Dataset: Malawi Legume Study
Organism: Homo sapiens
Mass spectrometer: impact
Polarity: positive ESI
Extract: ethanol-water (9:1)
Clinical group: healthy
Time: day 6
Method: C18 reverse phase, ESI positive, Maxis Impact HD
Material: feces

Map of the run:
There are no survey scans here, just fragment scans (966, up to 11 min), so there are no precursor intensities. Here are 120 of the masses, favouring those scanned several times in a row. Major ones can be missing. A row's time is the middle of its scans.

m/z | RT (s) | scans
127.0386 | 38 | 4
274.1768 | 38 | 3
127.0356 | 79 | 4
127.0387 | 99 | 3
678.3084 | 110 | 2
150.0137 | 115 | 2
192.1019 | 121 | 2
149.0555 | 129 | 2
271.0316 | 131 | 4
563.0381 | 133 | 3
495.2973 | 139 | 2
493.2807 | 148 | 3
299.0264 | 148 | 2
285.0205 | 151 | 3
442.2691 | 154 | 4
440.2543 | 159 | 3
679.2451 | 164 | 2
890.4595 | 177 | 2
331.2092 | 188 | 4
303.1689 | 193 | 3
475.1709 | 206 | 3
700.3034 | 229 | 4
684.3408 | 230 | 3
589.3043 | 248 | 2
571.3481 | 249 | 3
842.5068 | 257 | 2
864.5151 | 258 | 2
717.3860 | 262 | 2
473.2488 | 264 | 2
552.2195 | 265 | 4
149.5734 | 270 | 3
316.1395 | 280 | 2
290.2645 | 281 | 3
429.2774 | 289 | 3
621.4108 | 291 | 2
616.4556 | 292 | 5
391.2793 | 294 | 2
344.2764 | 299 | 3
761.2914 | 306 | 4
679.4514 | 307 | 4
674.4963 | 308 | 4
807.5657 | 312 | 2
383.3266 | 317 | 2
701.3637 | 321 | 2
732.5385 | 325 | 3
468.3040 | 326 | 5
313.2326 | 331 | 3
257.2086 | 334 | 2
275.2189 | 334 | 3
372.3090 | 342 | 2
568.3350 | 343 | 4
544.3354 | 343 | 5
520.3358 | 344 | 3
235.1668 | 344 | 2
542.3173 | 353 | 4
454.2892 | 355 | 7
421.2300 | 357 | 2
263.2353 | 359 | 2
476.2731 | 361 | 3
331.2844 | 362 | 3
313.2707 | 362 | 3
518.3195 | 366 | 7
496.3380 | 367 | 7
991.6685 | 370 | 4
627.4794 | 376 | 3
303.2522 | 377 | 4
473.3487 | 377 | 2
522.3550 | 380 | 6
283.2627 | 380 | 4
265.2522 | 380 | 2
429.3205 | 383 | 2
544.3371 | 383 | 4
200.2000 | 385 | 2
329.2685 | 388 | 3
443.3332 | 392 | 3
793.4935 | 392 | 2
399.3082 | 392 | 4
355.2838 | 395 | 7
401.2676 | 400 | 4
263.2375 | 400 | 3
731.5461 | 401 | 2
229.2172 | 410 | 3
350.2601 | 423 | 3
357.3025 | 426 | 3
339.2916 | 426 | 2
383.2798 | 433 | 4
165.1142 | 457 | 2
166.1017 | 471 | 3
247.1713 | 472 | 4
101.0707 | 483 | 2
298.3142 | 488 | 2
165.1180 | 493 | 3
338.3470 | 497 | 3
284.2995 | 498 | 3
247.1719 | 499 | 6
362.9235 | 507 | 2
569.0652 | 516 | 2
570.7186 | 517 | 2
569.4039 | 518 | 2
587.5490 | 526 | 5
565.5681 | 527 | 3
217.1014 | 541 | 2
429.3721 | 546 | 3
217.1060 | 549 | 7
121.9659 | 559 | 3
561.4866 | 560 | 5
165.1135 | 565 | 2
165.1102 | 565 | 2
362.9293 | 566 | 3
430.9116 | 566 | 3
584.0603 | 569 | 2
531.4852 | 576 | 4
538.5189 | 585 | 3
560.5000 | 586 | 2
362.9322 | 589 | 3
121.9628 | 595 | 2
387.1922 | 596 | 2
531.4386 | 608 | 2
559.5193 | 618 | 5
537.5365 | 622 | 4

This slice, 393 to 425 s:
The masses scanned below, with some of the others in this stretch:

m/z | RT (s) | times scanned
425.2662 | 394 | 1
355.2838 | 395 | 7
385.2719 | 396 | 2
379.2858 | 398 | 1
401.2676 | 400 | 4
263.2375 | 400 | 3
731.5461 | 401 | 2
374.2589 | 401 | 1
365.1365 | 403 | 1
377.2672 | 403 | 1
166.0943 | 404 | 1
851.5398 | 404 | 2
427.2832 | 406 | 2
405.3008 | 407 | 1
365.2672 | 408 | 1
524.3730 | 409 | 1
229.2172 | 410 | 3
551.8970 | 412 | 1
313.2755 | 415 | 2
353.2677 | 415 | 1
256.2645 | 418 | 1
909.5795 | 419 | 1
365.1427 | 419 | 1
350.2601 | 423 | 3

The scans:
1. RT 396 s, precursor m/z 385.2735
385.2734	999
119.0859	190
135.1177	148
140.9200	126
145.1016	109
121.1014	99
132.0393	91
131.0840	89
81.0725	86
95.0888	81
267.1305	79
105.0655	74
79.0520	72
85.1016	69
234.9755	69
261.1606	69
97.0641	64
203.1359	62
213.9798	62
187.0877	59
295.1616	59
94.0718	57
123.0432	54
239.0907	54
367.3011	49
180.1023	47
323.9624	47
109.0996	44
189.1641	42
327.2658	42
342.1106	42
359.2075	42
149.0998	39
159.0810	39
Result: Best ion formula, uncertain: C25H37O3+.

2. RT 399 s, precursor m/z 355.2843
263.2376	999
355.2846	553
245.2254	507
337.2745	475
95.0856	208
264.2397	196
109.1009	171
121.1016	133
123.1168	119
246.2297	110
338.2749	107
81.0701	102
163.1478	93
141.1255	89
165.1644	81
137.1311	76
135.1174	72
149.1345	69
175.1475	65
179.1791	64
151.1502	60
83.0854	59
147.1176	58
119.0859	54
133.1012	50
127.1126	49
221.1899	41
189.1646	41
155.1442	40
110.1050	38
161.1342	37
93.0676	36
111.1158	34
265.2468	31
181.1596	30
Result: MG 18:2, C21H38O4, [M+H]+ (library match). Class: monoacylglycerol.
Peak formulas, by exact mass: 355.2846 = C21H39O4+ (precursor); 337.2745 = C21H37O3+ (loss of H2O); 263.2376 = C18H31O+ (loss of C3H8O3); 245.2254 = C18H29+; 189.1646 = C14H21+; 181.1596 = C12H21O+; 179.1791 = C13H23+; 175.1475 = C13H19+; 165.1644 = C12H21+; 163.1478 = C12H19+; 155.1442 = C10H19O+; 147.1176 = C11H15+; 135.1174 = C10H15+; 133.1012 = C10H13+; 123.1168 = C9H15+; 121.1016 = C9H13+; 119.0859 = C9H11+; 111.1158 = C8H15+; 109.1009 = C8H13+; 95.0856 = C7H11+; 83.0854 = C6H11+; 81.0701 = C6H9+

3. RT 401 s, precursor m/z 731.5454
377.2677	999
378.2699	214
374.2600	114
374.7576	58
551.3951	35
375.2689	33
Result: Composition C42H76NaO8+; not identified further. (p = 0.99)

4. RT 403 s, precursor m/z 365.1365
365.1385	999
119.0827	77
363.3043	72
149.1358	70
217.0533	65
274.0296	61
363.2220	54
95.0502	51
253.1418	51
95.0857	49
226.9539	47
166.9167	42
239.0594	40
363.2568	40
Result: Composition C20H22NaO5+; not identified further. This ion alone may not settle the call.

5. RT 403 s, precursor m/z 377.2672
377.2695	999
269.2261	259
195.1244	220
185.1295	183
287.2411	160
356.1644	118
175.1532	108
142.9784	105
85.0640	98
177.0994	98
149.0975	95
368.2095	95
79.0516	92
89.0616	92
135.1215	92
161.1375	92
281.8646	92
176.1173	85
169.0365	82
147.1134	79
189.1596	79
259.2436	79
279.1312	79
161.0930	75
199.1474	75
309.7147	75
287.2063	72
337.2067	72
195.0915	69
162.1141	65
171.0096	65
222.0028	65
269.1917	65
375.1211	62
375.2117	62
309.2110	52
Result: Best ion formula, uncertain: C23H37O4+. A better scan would help confirm this.

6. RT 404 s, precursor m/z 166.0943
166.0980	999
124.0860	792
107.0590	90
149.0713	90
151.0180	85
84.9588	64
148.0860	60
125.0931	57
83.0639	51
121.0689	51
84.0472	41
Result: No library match. Ranked ion formulas (unconfirmed): C6H13N3NaO+ 0.10.

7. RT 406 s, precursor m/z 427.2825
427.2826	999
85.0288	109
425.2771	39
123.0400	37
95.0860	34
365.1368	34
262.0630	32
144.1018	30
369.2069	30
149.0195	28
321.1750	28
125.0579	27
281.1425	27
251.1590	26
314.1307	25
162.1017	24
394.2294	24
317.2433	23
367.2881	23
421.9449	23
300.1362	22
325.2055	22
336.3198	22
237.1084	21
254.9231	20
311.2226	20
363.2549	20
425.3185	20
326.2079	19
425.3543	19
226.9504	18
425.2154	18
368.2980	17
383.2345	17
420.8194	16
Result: Best ion formula, uncertain: C25H40NaO4+. A better scan would help confirm this.

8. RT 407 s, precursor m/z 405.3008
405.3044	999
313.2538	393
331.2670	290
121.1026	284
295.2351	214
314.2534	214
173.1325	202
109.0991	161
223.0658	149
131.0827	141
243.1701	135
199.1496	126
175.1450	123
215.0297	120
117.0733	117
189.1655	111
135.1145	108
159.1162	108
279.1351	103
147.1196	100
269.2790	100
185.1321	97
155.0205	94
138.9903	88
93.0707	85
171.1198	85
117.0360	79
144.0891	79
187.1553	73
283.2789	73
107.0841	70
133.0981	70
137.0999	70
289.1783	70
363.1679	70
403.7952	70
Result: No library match. No formula scored well. By mass alone: 173.1325 C13H17+, 93.0707 C7H9+.

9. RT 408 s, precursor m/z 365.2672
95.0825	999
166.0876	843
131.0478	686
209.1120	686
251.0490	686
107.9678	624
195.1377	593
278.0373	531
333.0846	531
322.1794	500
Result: Best ion formula, uncertain: C20H38NaO4+. This ion alone may not settle the call.

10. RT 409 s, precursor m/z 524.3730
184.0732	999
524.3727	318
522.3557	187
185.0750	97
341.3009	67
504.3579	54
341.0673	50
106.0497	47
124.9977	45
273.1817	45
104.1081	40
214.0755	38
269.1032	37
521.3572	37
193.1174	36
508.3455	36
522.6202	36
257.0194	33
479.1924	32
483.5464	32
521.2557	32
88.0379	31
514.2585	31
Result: lysophosphatidylcholine; LPC 18:0; C26H54NO7P; [M+H]+.
Peak formulas, by exact mass: 524.3727 = C26H55NO7P+ (precursor); 184.0732 = C5H15NO4P+; 106.0497 = C3H8NO3+

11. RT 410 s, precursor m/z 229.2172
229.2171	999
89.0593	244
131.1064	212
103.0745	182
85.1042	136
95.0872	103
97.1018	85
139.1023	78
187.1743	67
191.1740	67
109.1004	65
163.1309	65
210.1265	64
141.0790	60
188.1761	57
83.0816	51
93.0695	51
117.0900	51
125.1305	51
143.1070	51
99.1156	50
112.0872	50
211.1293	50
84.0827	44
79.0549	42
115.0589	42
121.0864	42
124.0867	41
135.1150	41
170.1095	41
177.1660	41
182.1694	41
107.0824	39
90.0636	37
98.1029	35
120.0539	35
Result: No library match. No formula scored well. By mass alone: 97.1018 C7H13+, 89.0593 C4H9O2+. Often a marker: 89.0593 (polyethylene glycol unit); isomers are possible.

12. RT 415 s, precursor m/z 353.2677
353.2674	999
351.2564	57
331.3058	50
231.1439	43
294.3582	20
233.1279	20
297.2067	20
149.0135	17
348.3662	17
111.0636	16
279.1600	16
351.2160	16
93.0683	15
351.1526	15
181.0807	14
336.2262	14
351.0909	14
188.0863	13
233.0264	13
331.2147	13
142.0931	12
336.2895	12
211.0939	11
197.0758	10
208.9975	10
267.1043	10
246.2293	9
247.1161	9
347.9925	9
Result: Best ion formula, uncertain: C21H37O4+. A better scan would help confirm this.

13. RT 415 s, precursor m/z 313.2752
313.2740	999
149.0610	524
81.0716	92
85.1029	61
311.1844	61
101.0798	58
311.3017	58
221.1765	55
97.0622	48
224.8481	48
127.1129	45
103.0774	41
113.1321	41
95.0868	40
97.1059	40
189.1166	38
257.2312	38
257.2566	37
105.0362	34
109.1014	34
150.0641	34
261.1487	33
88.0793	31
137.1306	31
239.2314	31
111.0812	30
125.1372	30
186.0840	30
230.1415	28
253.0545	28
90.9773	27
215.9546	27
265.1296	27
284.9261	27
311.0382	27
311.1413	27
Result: Composition C19H37O3+; not identified further. A better scan would help confirm this.

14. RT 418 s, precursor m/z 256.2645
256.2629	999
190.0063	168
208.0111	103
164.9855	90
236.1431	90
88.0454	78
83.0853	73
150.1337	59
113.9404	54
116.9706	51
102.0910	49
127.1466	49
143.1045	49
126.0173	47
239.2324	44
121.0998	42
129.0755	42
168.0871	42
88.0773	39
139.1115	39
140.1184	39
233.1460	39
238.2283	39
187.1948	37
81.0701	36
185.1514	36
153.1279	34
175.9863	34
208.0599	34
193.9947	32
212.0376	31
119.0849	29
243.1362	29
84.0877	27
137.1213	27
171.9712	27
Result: Best ion formula, uncertain: C16H34NO+. A better scan would help confirm this.

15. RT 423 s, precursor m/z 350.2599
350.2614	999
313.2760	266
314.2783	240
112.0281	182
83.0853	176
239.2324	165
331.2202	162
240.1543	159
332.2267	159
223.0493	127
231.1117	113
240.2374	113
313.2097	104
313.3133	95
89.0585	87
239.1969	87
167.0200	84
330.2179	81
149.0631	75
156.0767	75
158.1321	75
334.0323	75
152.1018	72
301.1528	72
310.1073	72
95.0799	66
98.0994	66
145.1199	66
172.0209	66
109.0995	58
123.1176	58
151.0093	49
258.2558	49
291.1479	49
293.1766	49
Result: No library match. No formula scored well. By mass alone: 123.1176 C9H15+, 89.0585 C4H9O2+, 83.0853 C6H11+. Often a marker: 89.0585 (polyethylene glycol unit); isomers are possible.

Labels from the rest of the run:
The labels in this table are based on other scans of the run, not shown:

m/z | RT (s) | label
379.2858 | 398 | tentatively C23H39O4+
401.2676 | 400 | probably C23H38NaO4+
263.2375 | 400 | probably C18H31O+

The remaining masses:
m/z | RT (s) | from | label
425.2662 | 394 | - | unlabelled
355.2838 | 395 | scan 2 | putatively MG 18:2, C21H38O4 [M+H]+
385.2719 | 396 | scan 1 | tentatively C25H37O3+
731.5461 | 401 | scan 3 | C42H76NaO8+
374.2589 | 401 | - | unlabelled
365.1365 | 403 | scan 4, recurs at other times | probably C20H22NaO5+ (perhaps background, or a peak's tail)
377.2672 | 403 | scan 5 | tentatively C23H37O4+
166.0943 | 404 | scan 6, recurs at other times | unlabelled (perhaps background, or a peak's tail)
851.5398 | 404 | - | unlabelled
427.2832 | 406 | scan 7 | tentatively C25H40NaO4+
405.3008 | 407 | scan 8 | unlabelled
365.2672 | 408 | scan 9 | tentatively C20H38NaO4+
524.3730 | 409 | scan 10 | LPC 18:0, C26H54NO7P [M+H]+
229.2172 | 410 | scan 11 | unlabelled
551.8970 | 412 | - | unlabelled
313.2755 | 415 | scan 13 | probably C19H37O3+
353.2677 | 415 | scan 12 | tentatively C21H37O4+
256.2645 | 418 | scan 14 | tentatively C16H34NO+
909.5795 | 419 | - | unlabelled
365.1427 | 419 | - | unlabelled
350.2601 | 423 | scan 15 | unlabelled